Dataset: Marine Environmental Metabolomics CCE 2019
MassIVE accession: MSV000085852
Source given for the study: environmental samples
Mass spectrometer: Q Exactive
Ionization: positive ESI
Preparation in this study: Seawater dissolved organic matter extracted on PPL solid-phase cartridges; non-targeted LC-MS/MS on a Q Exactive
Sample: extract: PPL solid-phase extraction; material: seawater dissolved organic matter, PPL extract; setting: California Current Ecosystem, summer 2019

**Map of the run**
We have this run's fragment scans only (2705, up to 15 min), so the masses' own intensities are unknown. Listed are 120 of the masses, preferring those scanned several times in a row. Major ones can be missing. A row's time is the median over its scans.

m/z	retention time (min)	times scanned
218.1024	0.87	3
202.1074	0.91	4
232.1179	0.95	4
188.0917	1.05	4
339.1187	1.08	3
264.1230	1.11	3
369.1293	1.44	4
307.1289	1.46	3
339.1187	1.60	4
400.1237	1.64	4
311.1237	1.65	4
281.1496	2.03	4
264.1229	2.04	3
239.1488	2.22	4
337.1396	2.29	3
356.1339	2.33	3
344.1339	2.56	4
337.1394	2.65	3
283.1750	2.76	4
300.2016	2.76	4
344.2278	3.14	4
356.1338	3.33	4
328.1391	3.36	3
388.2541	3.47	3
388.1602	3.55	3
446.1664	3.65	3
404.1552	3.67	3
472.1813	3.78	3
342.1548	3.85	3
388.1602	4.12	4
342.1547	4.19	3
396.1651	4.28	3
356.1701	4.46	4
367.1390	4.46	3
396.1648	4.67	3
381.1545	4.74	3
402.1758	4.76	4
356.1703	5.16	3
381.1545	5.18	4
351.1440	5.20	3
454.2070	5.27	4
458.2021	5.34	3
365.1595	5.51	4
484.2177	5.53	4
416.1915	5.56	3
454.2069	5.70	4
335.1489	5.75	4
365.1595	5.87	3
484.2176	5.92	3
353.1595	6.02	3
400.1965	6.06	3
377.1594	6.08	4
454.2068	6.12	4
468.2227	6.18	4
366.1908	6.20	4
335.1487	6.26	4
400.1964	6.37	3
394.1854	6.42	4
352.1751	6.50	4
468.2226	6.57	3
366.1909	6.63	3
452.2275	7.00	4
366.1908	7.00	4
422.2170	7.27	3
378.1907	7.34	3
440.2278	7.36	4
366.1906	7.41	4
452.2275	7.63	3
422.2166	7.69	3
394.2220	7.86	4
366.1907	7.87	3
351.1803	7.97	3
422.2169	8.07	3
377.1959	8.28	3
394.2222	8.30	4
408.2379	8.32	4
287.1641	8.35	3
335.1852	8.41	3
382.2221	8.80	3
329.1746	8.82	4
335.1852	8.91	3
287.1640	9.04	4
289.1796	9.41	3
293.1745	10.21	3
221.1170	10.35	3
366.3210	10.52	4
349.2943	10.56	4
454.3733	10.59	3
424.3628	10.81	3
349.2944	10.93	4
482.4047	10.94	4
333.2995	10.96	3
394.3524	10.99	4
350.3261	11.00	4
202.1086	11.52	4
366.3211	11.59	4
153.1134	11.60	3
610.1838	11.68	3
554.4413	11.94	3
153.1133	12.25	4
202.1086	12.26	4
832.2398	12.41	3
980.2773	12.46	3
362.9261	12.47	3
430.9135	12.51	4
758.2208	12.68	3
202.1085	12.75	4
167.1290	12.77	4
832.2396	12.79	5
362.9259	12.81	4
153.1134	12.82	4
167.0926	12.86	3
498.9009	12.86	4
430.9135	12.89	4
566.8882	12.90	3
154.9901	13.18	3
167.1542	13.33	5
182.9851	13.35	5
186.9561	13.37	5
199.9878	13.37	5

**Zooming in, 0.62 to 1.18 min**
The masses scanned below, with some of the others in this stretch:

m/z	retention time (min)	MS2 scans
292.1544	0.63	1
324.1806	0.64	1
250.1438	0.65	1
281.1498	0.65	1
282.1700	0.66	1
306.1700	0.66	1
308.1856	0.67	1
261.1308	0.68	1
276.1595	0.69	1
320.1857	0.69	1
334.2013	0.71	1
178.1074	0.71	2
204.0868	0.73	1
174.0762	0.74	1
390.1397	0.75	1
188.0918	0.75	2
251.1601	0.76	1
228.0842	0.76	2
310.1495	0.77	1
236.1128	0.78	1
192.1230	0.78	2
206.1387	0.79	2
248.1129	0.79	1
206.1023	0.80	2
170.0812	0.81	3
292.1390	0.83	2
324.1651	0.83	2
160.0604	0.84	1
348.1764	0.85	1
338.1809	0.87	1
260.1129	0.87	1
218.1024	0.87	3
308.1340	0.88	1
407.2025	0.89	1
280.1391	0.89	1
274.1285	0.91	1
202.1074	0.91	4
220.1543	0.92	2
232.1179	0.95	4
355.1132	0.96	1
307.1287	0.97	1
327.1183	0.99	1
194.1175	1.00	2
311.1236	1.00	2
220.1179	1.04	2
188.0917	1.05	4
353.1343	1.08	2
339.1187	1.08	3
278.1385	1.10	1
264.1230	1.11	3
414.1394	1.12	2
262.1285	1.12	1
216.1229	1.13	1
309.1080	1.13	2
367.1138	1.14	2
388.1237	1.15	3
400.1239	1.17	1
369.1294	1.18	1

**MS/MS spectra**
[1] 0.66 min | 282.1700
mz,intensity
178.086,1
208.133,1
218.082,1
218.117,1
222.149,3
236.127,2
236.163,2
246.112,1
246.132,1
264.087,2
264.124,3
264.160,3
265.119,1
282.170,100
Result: Mass differences fit H2O to 264.160, C2H4O2 to 222.149. Likely formula C15H23NO4 ([M+H]+, ion C15H24NO4+).

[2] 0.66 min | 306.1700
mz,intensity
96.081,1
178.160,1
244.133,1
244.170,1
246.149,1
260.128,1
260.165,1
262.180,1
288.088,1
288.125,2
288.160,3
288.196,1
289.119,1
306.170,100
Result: Mass differences fit H2O to 288.160, CH2O2 to 260.165, C2H4O2 to 246.149. The ion is C17H24NO4+.

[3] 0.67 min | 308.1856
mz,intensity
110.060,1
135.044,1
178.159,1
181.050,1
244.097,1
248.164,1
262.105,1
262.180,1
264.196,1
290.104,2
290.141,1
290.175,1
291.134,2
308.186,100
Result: Mass differences fit H2O to 290.175, CO2 to 264.196. Tentative composition C17H26NO4+. (p = 0.76)

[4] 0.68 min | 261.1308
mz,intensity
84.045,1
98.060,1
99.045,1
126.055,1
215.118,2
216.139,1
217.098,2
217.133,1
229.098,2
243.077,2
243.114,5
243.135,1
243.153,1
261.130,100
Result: Small ions: 126.055 C6H8NO2+, 98.060 C5H8NO+.

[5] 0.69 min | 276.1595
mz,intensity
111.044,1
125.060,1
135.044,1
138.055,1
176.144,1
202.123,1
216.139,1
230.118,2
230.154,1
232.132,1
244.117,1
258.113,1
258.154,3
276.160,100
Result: Mass differences fit CH2O2 to 230.154, C2H6O to 230.118, C2H4O2 to 216.139. The ion is C16H22NO3+. (p = 0.99).
Candidates for C16H21NO3 [M+H]+, with the chance of each: 0.21 Annotinine, CC1CC23C4CCCN2CC2OC2C13C1CC4OC1=O | 0.12 O=C1CC2=C(CCCN3CCC4=CCC(O)CC423)CO1 | 0.06 Annotine, CC12CC34C5CCCN3CC=CC4(O)C1CC5OC2=O | 0.61 other

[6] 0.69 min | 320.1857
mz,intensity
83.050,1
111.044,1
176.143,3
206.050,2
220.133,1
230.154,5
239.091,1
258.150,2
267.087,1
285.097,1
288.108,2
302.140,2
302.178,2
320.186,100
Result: Tentative composition C18H26NO4+. (p = 0.85)

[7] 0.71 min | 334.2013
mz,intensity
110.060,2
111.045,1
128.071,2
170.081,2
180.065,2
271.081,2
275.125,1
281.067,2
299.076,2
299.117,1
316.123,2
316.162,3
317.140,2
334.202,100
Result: Likely formula C19H27NO4 ([M+H]+, ion C19H28NO4+). (p = 0.72).
Candidates for C19H27NO4 [M+H]+, with the chance of each: 0.09 Drotebanol, COc1ccc2c(c1OC)C13CCN(C)C(C2)C1(O)CCC(O)C3 | 0.04 Thalabetaotalic acid B, CC(C)CCCCCCC(=O)NC(=Cc1ccc(O)cc1)C(=O)O | 0.87 other

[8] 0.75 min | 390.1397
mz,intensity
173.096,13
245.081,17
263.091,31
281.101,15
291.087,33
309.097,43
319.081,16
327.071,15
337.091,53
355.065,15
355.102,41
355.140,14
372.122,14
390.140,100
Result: Likely formula C16H20O10 ([M+NH4]+, ion C16H24NO10+).

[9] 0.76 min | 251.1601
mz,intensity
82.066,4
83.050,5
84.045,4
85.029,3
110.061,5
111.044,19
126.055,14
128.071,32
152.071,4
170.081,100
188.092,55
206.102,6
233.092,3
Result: Likely formula C10H19NO5 ([M+NH4]+, ion C10H23N2O5+). (p = 0.80) Class: Organooxygen compounds.

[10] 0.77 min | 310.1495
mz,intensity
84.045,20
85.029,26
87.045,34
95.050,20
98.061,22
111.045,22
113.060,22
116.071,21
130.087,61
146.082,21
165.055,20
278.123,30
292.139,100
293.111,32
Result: Mass differences fit C6H12O6 to 130.087. Likely formula C12H23NO8 ([M+H]+, ion C12H24NO8+). (p = 0.88)

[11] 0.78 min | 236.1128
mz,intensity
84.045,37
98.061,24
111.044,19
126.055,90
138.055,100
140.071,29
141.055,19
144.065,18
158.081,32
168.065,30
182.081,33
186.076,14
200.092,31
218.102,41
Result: Mass differences fit H2O to 218.102, 2 H2O to 200.092, 3 H2O to 182.081. Likely Methyl 2-acetamido-2-deoxy-glucopyranoside, COC1OC(CO)C(O)C(O)C1NC(C)=O or a close isomer (C9H17NO6, [M+H]+). (p = 0.75) Class: Organooxygen compounds.

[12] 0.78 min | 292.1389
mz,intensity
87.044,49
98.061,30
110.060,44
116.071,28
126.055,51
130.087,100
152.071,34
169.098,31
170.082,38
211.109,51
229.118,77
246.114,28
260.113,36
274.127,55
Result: Comes out with scan 10, and together they fit one molecule, C12H23NO8, as [M+H]+ there and [M+H-H2O]+ here. So this ion is probably C12H22NO7+.

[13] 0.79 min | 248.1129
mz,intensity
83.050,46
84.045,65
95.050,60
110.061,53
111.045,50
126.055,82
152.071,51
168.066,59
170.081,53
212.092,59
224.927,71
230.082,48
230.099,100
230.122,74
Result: Mass differences fit 2 H2O to 212.092. Likely formula C10H17NO6 ([M+H]+, ion C10H18NO6+). (p = 0.71).
Candidates for C10H17NO6 [M+H]+, with the chance of each: 0.04 C=C(C)C(=O)NC(C=O)C(O)C(O)C(O)CO | 0.04 CC(=O)CC=NC1C(O)OC(CO)C(O)C1O | 0.04 C=C(C)C(=O)NC1C(O)OC(CO)C(O)C1O | 0.88 other

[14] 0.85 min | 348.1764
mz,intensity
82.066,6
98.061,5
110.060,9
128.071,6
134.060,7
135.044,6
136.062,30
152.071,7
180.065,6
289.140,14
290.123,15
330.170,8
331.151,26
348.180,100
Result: Mass differences fit NH3 to 331.151. Tentative composition C14H26N3O7+. A better scan would help confirm this. (p = 0.77)

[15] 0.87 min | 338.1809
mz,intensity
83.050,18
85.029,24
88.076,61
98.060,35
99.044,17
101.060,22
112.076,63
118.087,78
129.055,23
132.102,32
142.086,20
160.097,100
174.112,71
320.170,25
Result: Likely formula C14H27NO8 ([M+H]+, ion C14H28NO8+). (p = 0.89)

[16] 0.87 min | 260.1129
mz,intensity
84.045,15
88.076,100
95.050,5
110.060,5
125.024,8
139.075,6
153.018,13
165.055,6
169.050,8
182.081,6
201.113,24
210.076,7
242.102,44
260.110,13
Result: Tentative composition C11H18NO6+. (p = 0.75)

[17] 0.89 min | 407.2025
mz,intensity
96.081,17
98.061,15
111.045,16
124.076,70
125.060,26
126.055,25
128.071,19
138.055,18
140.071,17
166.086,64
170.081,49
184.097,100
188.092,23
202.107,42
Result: Likely formula C17H30N2O9 ([M+H]+, ion C17H31N2O9+). (p = 0.85)

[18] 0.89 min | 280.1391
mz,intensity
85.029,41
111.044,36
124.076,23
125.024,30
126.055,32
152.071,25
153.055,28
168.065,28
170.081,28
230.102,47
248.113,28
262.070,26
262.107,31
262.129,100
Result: Mass differences fit H2O to 262.129, CH4O to 248.113. Tentative composition C11H22NO7+. (p = 0.81).
Candidates for C11H21NO7 [M+H]+, with the chance of each: 0.38 COC1OC(C)C(NC(=O)C(O)CCO)C(O)C1O | 0.05 COCCCNC(=O)C1OC(CO)C(O)C(O)C1O | 0.04 COC1C(O)OC(C)C(NC(=O)C(O)CCO)C1O | 0.53 other

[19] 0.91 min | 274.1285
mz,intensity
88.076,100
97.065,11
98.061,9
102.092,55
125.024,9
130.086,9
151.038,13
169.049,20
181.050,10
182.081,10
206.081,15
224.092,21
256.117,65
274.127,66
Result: Small ions: 125.024 C6H5O3+, 102.092 C5H12NO+, 98.061 C5H8NO+, 97.065 C6H9O+, 88.076 C4H10NO+.

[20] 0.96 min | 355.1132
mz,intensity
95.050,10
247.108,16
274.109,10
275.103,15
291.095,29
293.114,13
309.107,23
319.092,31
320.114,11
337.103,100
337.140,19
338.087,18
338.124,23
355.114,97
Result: Mass differences fit NH3 to 338.087, H2O to 337.103, 2 H2O to 319.092. Likely formula C15H18N2O8 ([M+H]+, ion C15H19N2O8+).

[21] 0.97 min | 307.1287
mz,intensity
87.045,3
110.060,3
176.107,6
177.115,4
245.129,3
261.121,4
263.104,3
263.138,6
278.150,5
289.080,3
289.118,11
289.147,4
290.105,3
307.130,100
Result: Tentative composition C15H19N2O5+. (p = 0.81)

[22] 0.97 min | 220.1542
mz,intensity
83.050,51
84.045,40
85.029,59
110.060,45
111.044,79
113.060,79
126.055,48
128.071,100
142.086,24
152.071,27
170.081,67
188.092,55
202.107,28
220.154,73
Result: Likely formula C10H21NO4 ([M+H]+, ion C10H22NO4+). (p = 0.79)

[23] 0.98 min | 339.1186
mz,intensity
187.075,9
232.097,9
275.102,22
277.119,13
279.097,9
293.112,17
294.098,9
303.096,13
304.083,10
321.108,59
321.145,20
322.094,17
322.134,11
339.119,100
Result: Mass differences fit NH3 to 322.094, H2O + NH3 to 304.083, CH3NO to 294.098. Likely formula C15H18N2O7 ([M+H]+, ion C15H19N2O7+).

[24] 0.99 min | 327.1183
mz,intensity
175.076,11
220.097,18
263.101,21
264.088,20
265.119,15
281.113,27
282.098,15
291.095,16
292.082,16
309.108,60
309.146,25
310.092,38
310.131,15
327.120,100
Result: Mass differences fit NH3 to 310.092, H2O to 309.108, H2O + NH3 to 292.082, CH2O2 to 281.113. The ion is C14H19N2O7+. (p = 0.95)

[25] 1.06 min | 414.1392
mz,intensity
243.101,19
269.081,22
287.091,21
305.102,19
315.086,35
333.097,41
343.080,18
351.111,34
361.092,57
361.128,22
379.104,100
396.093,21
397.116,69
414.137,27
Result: Mass differences fit H2O + NH3 to 379.104. Likely formula C18H20O10 ([M+NH4]+, ion C18H24NO10+).

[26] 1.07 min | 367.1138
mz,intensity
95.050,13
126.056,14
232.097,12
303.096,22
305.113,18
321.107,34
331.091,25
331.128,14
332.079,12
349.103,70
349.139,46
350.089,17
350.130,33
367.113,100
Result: Mass differences fit NH3 to 350.089. The ion is C16H19N2O8+.

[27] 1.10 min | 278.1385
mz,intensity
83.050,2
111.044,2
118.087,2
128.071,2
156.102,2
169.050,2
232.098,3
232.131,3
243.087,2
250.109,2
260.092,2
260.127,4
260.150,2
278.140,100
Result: Mass differences fit C2H4 to 250.109, C2H6O to 232.098. Tentative composition C15H20NO4+. (p = 0.81)

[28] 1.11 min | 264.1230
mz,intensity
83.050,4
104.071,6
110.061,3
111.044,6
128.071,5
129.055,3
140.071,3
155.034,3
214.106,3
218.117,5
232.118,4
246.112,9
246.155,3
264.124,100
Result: Tentative composition C14H18NO4+. (p = 0.88)

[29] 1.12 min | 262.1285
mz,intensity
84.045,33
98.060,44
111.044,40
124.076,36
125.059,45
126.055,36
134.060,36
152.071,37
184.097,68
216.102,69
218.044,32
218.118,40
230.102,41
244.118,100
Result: Mass differences fit CH4O to 230.102. The ion is C11H20NO6+. (p = 1.00)

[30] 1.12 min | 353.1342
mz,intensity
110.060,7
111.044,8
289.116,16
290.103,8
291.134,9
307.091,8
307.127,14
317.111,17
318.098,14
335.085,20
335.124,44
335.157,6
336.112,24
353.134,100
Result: Mass differences fit H2O + NH3 to 318.098. Tentative composition C16H21N2O7+. (p = 0.85)

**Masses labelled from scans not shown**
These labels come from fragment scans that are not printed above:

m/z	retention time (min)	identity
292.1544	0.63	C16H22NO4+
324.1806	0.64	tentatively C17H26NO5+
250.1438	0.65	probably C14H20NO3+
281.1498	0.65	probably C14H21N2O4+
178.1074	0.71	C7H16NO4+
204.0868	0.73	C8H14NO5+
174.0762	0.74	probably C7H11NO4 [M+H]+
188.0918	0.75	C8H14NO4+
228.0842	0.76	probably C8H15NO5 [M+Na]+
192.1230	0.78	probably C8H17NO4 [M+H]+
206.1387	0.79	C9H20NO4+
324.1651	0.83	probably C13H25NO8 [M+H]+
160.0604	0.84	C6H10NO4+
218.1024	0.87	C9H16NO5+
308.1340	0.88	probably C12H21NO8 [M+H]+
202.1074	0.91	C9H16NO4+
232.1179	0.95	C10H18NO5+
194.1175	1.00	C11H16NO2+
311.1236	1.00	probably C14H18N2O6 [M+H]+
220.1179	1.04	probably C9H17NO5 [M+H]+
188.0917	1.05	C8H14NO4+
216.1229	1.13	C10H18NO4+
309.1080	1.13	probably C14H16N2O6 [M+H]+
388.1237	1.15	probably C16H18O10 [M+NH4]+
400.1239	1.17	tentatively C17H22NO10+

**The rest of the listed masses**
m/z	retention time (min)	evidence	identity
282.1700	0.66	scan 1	probably C15H23NO4 [M+H]+
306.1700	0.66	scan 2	probably C17H24NO4+
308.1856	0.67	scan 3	tentatively C17H26NO4+
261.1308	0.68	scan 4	unknown
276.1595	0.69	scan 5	C16H22NO3+
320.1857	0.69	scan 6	tentatively C18H26NO4+
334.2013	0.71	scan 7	probably C19H27NO4 [M+H]+
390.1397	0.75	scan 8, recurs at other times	probably C16H20O10 [M+NH4]+ (perhaps background, or a peak's tail)
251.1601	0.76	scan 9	probably C10H19NO5 [M+NH4]+
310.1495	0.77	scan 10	probably C12H23NO8 [M+H]+
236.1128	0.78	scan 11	likely Methyl 2-acetamido-2-deoxy-glucopyranoside or an isomer, C9H17NO6 [M+H]+
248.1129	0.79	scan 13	probably C10H17NO6 [M+H]+
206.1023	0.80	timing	probably [M+H]+ of the molecule that gives 228.0842 (C8H15NO5)
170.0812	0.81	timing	probably [M+H-2H2O]+ of the molecule that gives 228.0842 (C8H15NO5)
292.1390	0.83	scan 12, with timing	probably [M+H-H2O]+ of the molecule that gives 310.1495 (C12H23NO8)
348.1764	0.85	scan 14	tentatively C14H26N3O7+
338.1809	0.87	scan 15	probably C14H27NO8 [M+H]+
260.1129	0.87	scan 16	tentatively C11H18NO6+
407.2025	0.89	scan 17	probably C17H30N2O9 [M+H]+
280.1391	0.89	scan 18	tentatively C11H22NO7+
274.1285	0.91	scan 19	unknown
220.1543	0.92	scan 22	probably C10H21NO4 [M+H]+
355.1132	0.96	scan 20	probably C15H18N2O8 [M+H]+
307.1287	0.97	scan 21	tentatively C15H19N2O5+
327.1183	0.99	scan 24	C14H19N2O7+
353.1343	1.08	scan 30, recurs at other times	tentatively C16H21N2O7+ (perhaps background, or a peak's tail)
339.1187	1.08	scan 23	probably C15H18N2O7 [M+H]+
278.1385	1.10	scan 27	tentatively C15H20NO4+
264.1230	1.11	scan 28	tentatively C14H18NO4+
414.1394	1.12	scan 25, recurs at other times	probably C18H20O10 [M+NH4]+ (perhaps background, or a peak's tail)
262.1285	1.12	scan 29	C11H20NO6+
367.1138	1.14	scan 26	probably C16H19N2O8+
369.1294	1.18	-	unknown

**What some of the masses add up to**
- At 0.76 min, 3 masses probably come from one molecule, C8H15NO5: 228.0842 [M+Na]+, 206.1023 [M+H]+ and 170.0812 [M+H-2H2O]+.
- At 0.77 min, 2 masses probably come from one molecule, C12H23NO8: 310.1495 [M+H]+ and 292.1390 [M+H-H2O]+.